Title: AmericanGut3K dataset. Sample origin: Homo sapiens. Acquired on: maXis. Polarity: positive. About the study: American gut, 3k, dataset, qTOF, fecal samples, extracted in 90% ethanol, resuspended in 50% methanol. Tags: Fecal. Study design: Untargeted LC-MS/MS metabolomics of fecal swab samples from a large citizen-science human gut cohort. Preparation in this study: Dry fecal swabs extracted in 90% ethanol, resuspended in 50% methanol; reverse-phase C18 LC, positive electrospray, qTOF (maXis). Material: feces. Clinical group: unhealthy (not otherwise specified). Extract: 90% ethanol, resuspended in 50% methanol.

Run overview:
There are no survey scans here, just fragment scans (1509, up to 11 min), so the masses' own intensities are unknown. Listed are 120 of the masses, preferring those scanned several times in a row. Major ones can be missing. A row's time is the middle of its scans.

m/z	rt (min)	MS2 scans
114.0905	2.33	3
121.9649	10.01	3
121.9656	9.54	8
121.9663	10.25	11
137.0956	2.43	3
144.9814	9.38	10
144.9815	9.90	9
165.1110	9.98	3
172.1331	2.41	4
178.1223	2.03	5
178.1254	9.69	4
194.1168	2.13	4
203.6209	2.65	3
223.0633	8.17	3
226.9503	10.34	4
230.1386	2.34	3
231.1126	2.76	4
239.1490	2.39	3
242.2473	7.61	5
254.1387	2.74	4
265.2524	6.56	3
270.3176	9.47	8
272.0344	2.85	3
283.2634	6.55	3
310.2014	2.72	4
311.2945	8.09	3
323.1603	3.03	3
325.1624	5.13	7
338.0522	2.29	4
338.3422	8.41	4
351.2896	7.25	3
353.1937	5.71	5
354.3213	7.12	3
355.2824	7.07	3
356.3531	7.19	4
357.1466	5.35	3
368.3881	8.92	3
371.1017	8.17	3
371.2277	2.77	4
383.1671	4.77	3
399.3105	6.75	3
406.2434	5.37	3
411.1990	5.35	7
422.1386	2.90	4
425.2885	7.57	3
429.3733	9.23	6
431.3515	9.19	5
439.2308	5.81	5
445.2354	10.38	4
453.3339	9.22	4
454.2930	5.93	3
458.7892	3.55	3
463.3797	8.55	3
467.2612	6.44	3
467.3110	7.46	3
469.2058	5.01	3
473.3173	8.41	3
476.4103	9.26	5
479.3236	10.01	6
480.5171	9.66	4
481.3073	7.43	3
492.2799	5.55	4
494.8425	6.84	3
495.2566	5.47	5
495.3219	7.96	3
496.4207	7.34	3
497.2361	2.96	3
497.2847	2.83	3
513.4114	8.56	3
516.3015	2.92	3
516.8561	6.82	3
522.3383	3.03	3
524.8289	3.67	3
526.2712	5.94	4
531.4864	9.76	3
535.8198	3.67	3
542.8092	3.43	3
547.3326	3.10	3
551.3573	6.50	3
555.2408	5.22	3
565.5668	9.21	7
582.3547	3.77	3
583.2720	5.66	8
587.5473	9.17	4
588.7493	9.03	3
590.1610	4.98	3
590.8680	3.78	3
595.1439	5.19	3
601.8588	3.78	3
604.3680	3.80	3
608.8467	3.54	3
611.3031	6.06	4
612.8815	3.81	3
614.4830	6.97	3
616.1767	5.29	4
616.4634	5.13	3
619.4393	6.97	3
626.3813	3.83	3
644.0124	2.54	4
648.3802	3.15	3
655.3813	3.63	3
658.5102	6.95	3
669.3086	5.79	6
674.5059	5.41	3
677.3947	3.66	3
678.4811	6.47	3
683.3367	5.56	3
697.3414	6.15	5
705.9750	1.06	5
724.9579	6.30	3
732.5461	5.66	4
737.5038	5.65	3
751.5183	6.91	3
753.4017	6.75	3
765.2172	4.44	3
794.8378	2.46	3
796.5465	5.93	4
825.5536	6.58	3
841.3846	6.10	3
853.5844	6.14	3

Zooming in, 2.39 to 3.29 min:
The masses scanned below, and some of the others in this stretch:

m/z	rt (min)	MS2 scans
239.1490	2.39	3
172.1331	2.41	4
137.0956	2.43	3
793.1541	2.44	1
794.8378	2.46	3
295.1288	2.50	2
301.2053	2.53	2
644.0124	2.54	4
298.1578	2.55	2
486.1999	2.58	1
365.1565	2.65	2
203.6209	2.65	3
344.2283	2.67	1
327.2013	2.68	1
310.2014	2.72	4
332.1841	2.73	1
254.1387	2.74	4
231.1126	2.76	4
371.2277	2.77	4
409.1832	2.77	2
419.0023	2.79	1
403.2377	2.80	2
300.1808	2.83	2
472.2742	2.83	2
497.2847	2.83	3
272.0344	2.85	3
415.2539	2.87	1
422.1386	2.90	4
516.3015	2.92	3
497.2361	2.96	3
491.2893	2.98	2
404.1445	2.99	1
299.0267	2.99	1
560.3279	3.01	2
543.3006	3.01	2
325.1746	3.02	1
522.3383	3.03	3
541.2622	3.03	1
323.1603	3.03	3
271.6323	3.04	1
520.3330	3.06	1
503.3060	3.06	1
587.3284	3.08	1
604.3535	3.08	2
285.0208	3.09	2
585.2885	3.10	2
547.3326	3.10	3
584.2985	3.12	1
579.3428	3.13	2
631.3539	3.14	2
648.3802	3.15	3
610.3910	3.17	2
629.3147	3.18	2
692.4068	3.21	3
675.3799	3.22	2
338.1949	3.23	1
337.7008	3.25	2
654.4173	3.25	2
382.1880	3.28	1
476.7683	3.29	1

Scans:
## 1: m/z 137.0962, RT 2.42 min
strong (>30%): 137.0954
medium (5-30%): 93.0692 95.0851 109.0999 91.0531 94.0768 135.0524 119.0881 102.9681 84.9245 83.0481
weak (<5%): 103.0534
Composition C9H13O+; not identified further. May be an in-source fragment. (p = 0.99).
Annotated peaks: m/z 83.0481 C5H7O+ loss of C4H6 | m/z 91.0531 C7H7+ loss of C2H6O | m/z 93.0692 C7H9+ loss of C2H4O | m/z 95.0851 C7H11+ loss of C2H2O | m/z 103.0534 C8H7+ | m/z 109.0999 C8H13+ loss of CO | m/z 137.0954 C9H13O+ (precursor)

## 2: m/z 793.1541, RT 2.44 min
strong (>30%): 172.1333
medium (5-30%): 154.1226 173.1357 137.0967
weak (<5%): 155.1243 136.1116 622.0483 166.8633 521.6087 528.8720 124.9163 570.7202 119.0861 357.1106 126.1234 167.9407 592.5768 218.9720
By mass alone: 172.1333 C9H18NO2+, 154.1226 C9H16NO+, 137.0967 C9H13O+.

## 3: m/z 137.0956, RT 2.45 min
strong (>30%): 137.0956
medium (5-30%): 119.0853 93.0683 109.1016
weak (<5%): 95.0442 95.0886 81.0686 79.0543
Composition C9H13O+; not identified further. May be an in-source fragment. (p = 1.00).
Annotated peaks: m/z 79.0543 C6H7+ loss of C3H6O | m/z 109.1016 C8H13+ loss of CO | m/z 119.0853 C9H11+ loss of H2O | m/z 137.0956 C9H13O+ (precursor)

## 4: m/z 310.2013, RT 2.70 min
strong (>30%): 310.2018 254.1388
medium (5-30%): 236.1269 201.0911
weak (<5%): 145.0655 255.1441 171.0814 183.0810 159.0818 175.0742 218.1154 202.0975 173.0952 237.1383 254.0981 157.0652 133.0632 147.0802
nadolol, CC(C)(C)NCC(O)COc1cccc2c1CC(O)C(O)C2 or a close isomer (C17H27NO4, [M+H]+). (p = 0.98).
Possible structures for C17H27NO4 [M+H]+ (probability): nadolol, CC(C)(C)NCC(O)COc1cccc2c1CC(O)C(O)C2 22% | none of these 78%
Annotated peaks: m/z 145.0655 C10H9O+ | m/z 236.1269 C13H18NO3+ loss of C4H10O | m/z 254.1388 C13H20NO4+ loss of C4H8 | m/z 310.2018 C17H28NO4+ (precursor)

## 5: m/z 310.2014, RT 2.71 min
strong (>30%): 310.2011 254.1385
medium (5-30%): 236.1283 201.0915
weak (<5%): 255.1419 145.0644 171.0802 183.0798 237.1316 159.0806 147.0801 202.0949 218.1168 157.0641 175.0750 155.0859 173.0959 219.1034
nadolol, CC(C)(C)NCC(O)COc1cccc2c1CC(O)C(O)C2 or a close isomer (C17H27NO4, [M+H]+). (p = 0.99). Likely class: Tetralins.
Possible structures for C17H27NO4 [M+H]+ (probability): nadolol, CC(C)(C)NCC(O)COc1cccc2c1CC(O)C(O)C2 50% | CC(C)(C)NC(C)(O)COc1cccc2c1CC(O)C(O)C2 6% | none of these 44%
Annotated peaks: m/z 145.0644 C10H9O+ | m/z 147.0801 C10H11O+ | m/z 159.0806 C11H11O+ | m/z 236.1283 C13H18NO3+ loss of C4H10O | m/z 254.1385 C13H20NO4+ loss of C4H8 | m/z 310.2011 C17H28NO4+ (precursor)

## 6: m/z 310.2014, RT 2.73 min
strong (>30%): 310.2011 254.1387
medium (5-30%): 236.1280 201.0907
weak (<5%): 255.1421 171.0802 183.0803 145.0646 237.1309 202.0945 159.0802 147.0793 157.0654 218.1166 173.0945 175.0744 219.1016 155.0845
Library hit: nadolol; C17H27NO4; [M+H]+; CC(C)(C)NCC(O)COc1cccc2c1CC(O)C(O)C2.
Annotated peaks: m/z 145.0646 C10H9O+ | m/z 157.0654 C11H9O+ | m/z 236.1280 C13H18NO3+ loss of C4H10O | m/z 254.1387 C13H20NO4+ from *NCC(O)COc1cccc2c1CC(O)C(O)C2 | m/z 310.2011 C17H28NO4+ (precursor)

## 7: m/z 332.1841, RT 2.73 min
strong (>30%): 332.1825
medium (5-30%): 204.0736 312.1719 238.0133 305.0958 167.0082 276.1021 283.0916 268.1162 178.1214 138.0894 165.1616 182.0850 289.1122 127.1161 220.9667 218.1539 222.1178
Elutes with scan 4, and the two masses fit one molecule, C17H27NO4, as [M+H]+ there and [M+Na]+ here. That would make the ion C17H27NNaO4+.

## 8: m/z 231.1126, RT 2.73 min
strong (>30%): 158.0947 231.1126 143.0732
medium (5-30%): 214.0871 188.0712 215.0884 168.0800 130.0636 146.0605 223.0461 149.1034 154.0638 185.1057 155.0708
Level 2: Tetrahydroharman-3-carboxylic acid | C13H14N2O2 | [M+H]+ | CC1NC(C(=O)O)Cc2c1[nH]c1ccccc21. (Alkaloids and derivatives > Harmala alkaloids).
Annotated peaks: m/z 143.0732 C10H9N+• | m/z 146.0605 C9H8NO+ loss of C4H7NO | m/z 154.0638 C11H8N+ loss of C2H7NO2 | m/z 168.0800 C12H10N+ loss of CH5NO2 | m/z 188.0712 C11H10NO2+ loss of C2H5N | m/z 214.0871 C13H12NO2+ loss of NH3 | m/z 231.1126 C13H15N2O2+ (precursor)

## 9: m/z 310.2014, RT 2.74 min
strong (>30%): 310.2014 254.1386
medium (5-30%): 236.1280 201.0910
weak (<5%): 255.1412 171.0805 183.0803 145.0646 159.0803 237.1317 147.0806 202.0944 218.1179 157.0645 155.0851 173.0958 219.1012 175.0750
[M+H]+ of nadolol (C17H27NO4); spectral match. CC(C)(C)NCC(O)COc1cccc2c1CC(O)C(O)C2. Compound class: Tetralins.
Annotated peaks: m/z 145.0646 C10H9O+ | m/z 157.0645 C11H9O+ | m/z 236.1280 C13H18NO3+ loss of C4H10O | m/z 254.1386 C13H20NO4+ from *NCC(O)COc1cccc2c1CC(O)C(O)C2 | m/z 310.2014 C17H28NO4+ (precursor)

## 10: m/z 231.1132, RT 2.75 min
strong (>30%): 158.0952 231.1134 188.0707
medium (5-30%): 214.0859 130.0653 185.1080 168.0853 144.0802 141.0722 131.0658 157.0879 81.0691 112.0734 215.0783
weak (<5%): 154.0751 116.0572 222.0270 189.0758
Formula C13H14N2O2, ion [M+H]+. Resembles Tetrahydroharman-3-carboxylic acid (CC1NC(C(=O)O)Cc2c1[nH]c1ccccc21) but not peak for peak; possibly an isomer.
Annotated peaks: m/z 130.0653 C9H8N+ | m/z 144.0802 C10H10N+ loss of C3H5NO2 | m/z 158.0952 C11H12N+ loss of C2H3NO2 | m/z 185.1080 C12H13N2+ loss of CH2O2 | m/z 188.0707 C11H10NO2+ loss of C2H5N | m/z 214.0859 C13H12NO2+ loss of NH3 | m/z 231.1134 C13H15N2O2+ (precursor)

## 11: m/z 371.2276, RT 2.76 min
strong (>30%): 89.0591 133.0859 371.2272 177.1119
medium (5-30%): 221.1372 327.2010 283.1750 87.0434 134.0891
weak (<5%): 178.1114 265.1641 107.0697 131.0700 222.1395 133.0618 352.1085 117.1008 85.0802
[M+H]+ of C16H34O9: Octaethylene glycol, OCCOCCOCCOCCOCCOCCOCCOCCO. (p = 0.90). Likely class: Organooxygen compounds.
Possible structures for C16H34O9 [M+H]+ (probability): Octaethylene glycol, OCCOCCOCCOCCOCCOCCOCCOCCO 90% | none of these 10%
Annotated peaks: m/z 87.0434 C4H7O2+ | m/z 89.0591 C4H9O2+ from *CCOCCO | m/z 283.1750 C12H27O7+ from *OCCOCCOCCOCCOCCOCCO | m/z 327.2010 C14H31O8+ loss of C2H4O | m/z 371.2272 C16H35O9+ (precursor)

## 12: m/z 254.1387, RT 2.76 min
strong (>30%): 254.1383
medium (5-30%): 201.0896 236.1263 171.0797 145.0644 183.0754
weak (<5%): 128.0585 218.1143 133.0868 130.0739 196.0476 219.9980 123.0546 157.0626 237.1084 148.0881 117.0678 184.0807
C13H20NO4+; most likely C13H19NO4 as [M+H]+. No structure assigned. (p = 0.96).
Possible structures for C13H19NO4 [M+H]+ (probability): NCC(O)COc1cccc2c1CC(O)C(O)C2 37% | none of these 63%
Annotated peaks: m/z 145.0644 C10H9O+ | m/z 148.0881 C10H12O+• | m/z 171.0797 C12H11O+ | m/z 201.0896 C13H13O2+ loss of 2 H2O + NH3 | m/z 236.1263 C13H18NO3+ loss of H2O | m/z 254.1383 C13H20NO4+ (precursor)

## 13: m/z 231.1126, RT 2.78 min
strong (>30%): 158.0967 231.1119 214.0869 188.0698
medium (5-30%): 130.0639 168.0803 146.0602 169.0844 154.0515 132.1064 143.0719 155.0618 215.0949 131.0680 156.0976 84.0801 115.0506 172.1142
Level 3: C13H14N2O2 | [M+H]+ | Tetrahydroharman-3-carboxylic acid or isomer | CC1NC(C(=O)O)Cc2c1[nH]c1ccccc21. Belongs to Alkaloids and derivatives / Harmala alkaloids.
Annotated peaks: m/z 130.0639 C9H8N+ | m/z 146.0602 C9H8NO+ loss of C4H7NO | m/z 158.0967 C11H12N+ loss of C2H3NO2 | m/z 168.0803 C12H10N+ loss of CH5NO2 | m/z 188.0698 C11H10NO2+ loss of C2H5N | m/z 214.0869 C13H12NO2+ loss of NH3 | m/z 231.1119 C13H15N2O2+ (precursor)

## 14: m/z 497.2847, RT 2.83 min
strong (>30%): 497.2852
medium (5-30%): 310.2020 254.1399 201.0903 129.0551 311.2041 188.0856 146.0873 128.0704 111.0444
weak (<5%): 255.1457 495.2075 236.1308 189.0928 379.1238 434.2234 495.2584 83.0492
By mass alone: 129.0551 C6H9O3+, 111.0444 C6H7O2+, 83.0492 C5H7O+.

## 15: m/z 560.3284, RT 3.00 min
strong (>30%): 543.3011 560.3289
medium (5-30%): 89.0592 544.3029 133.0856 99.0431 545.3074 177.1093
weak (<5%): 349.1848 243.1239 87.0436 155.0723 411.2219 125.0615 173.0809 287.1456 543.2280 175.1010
C24H50NO13+; most likely C24H46O13 as [M+NH4]+. No structure assigned. (p = 0.92).
Annotated peaks: m/z 89.0592 C4H9O2+ | m/z 99.0431 C5H7O2+ | m/z 543.3011 C24H47O13+ loss of NH3 | m/z 560.3289 C24H50NO13+ (precursor)

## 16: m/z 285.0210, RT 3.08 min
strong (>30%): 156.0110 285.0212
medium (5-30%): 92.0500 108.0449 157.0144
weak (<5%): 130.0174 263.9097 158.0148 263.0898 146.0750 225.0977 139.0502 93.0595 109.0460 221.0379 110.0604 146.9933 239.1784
Putatively Sulfachloropyridazine (C10H9ClN4O2S, [M+H]+): Nc1ccc(S(=O)(=O)Nc2ccc(Cl)nn2)cc1 Ambiguous: Sulfaclozine (Nc1ccc(S(=O)(=O)Nc2cncc(Cl)n2)cc1) fits too.
Annotated peaks: m/z 92.0500 C6H6N+ | m/z 108.0449 C6H6NO+ | m/z 110.0604 C6H8NO+ | m/z 156.0110 C6H6NO2S+ | m/z 285.0212 C10H10ClN4O2S+ (precursor)

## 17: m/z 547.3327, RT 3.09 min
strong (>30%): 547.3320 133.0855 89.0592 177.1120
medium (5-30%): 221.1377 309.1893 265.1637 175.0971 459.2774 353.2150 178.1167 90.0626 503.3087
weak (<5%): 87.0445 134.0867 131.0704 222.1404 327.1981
Composition C24H51O13+; not identified further. (p = 0.99). Likely class: Organooxygen compounds.
Annotated peaks: m/z 87.0445 C4H7O2+ | m/z 89.0592 C4H9O2+ | m/z 131.0704 C6H11O3+ | m/z 175.0971 C8H15O4+ | m/z 265.1637 C12H25O6+ | m/z 309.1893 C14H29O7+ | m/z 353.2150 C16H33O8+ | m/z 459.2774 C20H43O11+ loss of C4H8O2 | m/z 547.3320 C24H51O13+ (precursor)

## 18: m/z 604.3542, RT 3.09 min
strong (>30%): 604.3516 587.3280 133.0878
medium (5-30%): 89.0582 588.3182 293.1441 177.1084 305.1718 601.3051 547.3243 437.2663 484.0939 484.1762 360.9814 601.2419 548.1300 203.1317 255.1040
Composition C26H54NO14+; not identified further. This scan alone may not settle the call. (p = 0.96).
Annotated peaks: m/z 587.3280 C26H51O14+ loss of NH3 | m/z 588.3182 C25H50NO14+ loss of CH4 | m/z 604.3516 C26H54NO14+ (precursor)

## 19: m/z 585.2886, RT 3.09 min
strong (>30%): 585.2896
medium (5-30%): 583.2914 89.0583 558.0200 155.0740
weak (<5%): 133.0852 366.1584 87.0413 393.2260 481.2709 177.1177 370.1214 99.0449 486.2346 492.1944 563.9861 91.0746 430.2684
Best ion formula, uncertain: C24H50KO13+. This scan alone may not settle the call.

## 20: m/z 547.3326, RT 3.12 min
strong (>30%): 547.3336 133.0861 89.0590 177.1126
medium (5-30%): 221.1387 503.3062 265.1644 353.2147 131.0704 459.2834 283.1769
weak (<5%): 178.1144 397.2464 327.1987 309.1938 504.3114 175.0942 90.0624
Composition C24H51O13+; not identified further. (p = 0.99). Likely class: Organooxygen compounds.
Annotated peaks: m/z 89.0590 C4H9O2+ | m/z 131.0704 C6H11O3+ | m/z 265.1644 C12H25O6+ | m/z 327.1987 C14H31O8+ | m/z 353.2147 C16H33O8+ | m/z 503.3062 C22H47O12+ loss of C2H4O | m/z 547.3336 C24H51O13+ (precursor)

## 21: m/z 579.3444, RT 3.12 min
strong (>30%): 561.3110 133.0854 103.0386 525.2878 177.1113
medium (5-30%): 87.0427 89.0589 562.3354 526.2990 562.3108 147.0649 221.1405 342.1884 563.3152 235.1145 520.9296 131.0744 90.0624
By mass alone: 103.0386 C4H7O3+, 89.0589 C4H9O2+.

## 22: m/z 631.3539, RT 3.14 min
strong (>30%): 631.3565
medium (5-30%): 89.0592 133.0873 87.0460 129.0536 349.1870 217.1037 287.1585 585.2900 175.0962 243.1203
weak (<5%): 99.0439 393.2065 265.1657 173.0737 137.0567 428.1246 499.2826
Best ion formula, uncertain: C28H55O15+. This scan alone may not settle the call.

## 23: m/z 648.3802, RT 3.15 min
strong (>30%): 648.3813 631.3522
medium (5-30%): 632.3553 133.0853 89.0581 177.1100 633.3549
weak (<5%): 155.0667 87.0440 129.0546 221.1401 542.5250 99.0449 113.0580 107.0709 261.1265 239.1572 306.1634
C28H58NO15+; most likely C28H54O15 as [M+NH4]+. No structure assigned. (p = 0.90).
Possible structures for C28H54O15 [M+NH4]+ (probability): OCCOCCOCCOCCOCCOCCOC1COC2C(OCCOCCOCCOCCOCCO)COC12 (in silico) 8% | O=C(O)CCCCC(=O)OCCOCCOCCOCCOCCOCCOCCOCCOCCOCCOCCO 5% | none of these 87%
Annotated peaks: m/z 87.0440 C4H7O2+ | m/z 129.0546 C6H9O3+ | m/z 631.3522 C28H55O15+ loss of NH3 | m/z 648.3813 C28H58NO15+ (precursor)

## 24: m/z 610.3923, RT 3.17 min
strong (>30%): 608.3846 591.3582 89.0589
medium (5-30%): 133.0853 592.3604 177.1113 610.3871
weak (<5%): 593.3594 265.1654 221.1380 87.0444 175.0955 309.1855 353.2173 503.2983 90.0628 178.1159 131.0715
[M+NH4]+ of C26H54O14, probably HO-PEG13-OH, OCCOCCOCCOCCOCCOCCOCCOCCOCCOCCOCCOCCOCCO. The selected precursor is its M+2 isotope peak. (p = 0.74)

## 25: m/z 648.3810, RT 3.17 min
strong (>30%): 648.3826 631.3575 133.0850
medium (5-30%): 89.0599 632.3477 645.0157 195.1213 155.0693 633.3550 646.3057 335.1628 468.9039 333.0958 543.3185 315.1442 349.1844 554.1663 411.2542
Composition C28H58NO15+; not identified further. This scan alone may not settle the call.

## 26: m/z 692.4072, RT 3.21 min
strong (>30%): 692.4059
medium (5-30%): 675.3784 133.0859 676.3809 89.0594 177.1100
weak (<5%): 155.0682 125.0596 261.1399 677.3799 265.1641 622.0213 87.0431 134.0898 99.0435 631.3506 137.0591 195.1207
C30H62NO16+; most likely C30H58O16 as [M+NH4]+. No structure assigned. (p = 0.89).
Possible structures for C30H58O16 [M+NH4]+ (probability): OCCOCCOCCOCCOCCOCCOC1COC2C(OCCOCCOCCOCCOCCOCCO)COC12 (in silico) 8% | O=C(O)CCCCC(=O)OCCOCCOCCOCCOCCOCCOCCOCCOCCOCCOCCOCCO 4% | O=C(CCCCC(=O)OCCOCCOCCOCCOCCOCCO)OCCOCCOCCOCCOCCOCCO (in silico) 3% | none of these 85%
Annotated peaks: m/z 87.0431 C4H7O2+ | m/z 89.0594 C4H9O2+ | m/z 99.0435 C5H7O2+ | m/z 125.0596 C7H9O2+ | m/z 137.0591 C8H9O2+ | m/z 265.1641 C12H25O6+ | m/z 631.3506 C28H55O15+ loss of C2H7NO | m/z 675.3784 C30H59O16+ loss of NH3 | m/z 692.4059 C30H62NO16+ (precursor)

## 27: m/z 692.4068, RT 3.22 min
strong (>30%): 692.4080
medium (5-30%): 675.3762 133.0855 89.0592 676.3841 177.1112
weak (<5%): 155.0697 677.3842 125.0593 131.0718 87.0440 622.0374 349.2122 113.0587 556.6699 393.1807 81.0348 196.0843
C30H62NO16+; most likely C30H58O16 as [M+NH4]+. No structure assigned. (p = 0.86).
Possible structures for C30H58O16 [M+NH4]+ (probability): OCCOCCOCCOCCOCCOCCOC1COC2C(OCCOCCOCCOCCOCCOCCO)COC12 (in silico) 8% | O=C(O)CCCCC(=O)OCCOCCOCCOCCOCCOCCOCCOCCOCCOCCOCCOCCO 4% | O=C(CCCCC(=O)OCCOCCOCCOCCOCCOCCO)OCCOCCOCCOCCOCCOCCO (in silico) 3% | none of these 85%
Annotated peaks: m/z 87.0440 C4H7O2+ | m/z 89.0592 C4H9O2+ | m/z 113.0587 C6H9O2+ | m/z 125.0593 C7H9O2+ | m/z 155.0697 C8H11O3+ | m/z 675.3762 C30H59O16+ loss of NH3 | m/z 692.4080 C30H62NO16+ (precursor)

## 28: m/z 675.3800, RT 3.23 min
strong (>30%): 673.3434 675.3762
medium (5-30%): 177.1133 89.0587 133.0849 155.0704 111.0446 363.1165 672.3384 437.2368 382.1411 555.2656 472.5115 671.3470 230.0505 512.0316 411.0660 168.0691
Elutes with scan 26, and together they fit one molecule, C30H58O16, as [M+NH4]+ there and [M+H]+ here. The ion is then C30H59O16+.

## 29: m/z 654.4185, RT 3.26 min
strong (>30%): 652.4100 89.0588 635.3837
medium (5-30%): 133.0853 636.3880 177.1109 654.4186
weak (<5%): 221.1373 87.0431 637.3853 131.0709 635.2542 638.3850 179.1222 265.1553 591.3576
Tentatively HO-PEG14-OH, OCCOCCOCCOCCOCCOCCOCCOCCOCCOCCOCCOCCOCCOCCO (C28H58O15, [M+NH4]+). The selected precursor is its M+2 isotope peak. (p = 0.69)

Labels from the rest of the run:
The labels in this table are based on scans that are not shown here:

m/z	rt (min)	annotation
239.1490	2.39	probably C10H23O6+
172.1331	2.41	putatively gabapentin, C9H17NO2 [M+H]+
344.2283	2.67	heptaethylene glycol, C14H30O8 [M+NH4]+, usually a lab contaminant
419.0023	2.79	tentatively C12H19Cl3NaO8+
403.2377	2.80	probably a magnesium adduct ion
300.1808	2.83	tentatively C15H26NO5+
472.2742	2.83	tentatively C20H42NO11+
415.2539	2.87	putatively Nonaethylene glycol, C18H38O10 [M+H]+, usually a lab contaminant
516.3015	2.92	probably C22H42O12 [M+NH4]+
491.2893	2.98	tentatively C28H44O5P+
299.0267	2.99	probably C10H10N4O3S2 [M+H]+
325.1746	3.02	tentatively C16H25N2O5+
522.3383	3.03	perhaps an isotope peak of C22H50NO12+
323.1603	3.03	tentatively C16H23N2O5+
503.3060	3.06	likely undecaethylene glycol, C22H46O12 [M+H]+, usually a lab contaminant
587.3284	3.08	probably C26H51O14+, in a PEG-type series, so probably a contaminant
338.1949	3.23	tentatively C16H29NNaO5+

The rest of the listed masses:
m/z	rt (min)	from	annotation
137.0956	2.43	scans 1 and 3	C9H13O+
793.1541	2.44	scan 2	unknown
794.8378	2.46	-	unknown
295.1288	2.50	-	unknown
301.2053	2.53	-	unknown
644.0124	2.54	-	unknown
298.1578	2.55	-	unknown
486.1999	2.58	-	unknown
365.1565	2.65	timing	probably [M+K]+ of the molecule that gives 344.2283 (heptaethylene glycol), usually a lab contaminant
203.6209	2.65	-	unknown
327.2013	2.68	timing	probably [M+H]+ of the molecule that gives 344.2283 (heptaethylene glycol), usually a lab contaminant
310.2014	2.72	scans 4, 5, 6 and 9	nadolol or an isomer, C17H27NO4 [M+H]+
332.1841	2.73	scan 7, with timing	probably [M+Na]+ of the molecule that gives 310.2014 (nadolol or an isomer)
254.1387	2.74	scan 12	probably C13H19NO4 [M+H]+
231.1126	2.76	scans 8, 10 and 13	putatively Tetrahydroharman-3-carboxylic acid, C13H14N2O2 [M+H]+
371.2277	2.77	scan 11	Octaethylene glycol, C16H34O9 [M+H]+, usually a lab contaminant
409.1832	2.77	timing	probably [M+K]+ of the molecule that gives 371.2277 (Octaethylene glycol), usually a lab contaminant
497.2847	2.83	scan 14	unknown
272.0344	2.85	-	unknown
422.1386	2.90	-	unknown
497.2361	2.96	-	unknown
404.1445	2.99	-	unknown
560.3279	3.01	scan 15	probably C24H46O13 [M+NH4]+
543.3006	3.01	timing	probably [M+H]+ of the molecule that gives 560.3279 (C24H46O13)
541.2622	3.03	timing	probably [M+K]+ of the molecule that gives 503.3060 (likely undecaethylene glycol), usually a lab contaminant
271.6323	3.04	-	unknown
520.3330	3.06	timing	probably [M+NH4]+ of the molecule that gives 503.3060 (likely undecaethylene glycol), usually a lab contaminant
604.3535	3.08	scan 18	probably C26H54NO14+
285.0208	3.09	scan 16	putatively Sulfachloropyridazine or an isomer, C10H9ClN4O2S [M+H]+, often an added standard
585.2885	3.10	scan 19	tentatively C24H50KO13+
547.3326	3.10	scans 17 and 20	C24H51O13+
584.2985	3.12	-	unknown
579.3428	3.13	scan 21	unknown
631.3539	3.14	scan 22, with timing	probably [M+H]+ of the molecule that gives 648.3802 (C28H54O15)
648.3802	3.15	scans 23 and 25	probably C28H54O15 [M+NH4]+
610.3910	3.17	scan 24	perhaps an isotope peak of C26H58NO14+
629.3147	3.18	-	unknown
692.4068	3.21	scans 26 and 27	probably C30H58O16 [M+NH4]+
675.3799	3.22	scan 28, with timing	probably [M+H]+ of the molecule that gives 692.4068 (C30H58O16)
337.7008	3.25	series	probably an ethoxylated polymer, one of a series with steps of C2H4O
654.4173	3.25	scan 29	perhaps an isotope peak of C28H62NO15+
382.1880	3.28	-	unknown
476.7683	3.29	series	probably an ethoxylated polymer, one of a series with steps of C2H4O

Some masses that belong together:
- At 2.67 min, 3 masses probably come from one molecule, heptaethylene glycol (C14H30O8), usually a lab contaminant: 344.2283 [M+NH4]+, 327.2013 [M+H]+ and 365.1565 [M+K]+.
- At 2.72 min, 2 masses probably come from one molecule, nadolol or an isomer (C17H27NO4): 310.2014 [M+H]+ and 332.1841 [M+Na]+.
- At 2.77 min, 2 masses probably come from one molecule, Octaethylene glycol (C16H34O9), usually a lab contaminant: 371.2277 [M+H]+ and 409.1832 [M+K]+.
- At 3.01 min, 2 masses probably come from one molecule, C24H46O13: 560.3279 [M+NH4]+ and 543.3006 [M+H]+.
- At 3.06 min, 3 masses probably come from one molecule, likely undecaethylene glycol (C22H46O12), usually a lab contaminant: 503.3060 [M+H]+, 520.3330 [M+NH4]+ and 541.2622 [M+K]+.
- At 3.15 min, 2 masses probably come from one molecule, C28H54O15: 648.3802 [M+NH4]+ and 631.3539 [M+H]+.
- At 3.21 min, 2 masses probably come from one molecule, C30H58O16: 692.4068 [M+NH4]+ and 675.3799 [M+H]+.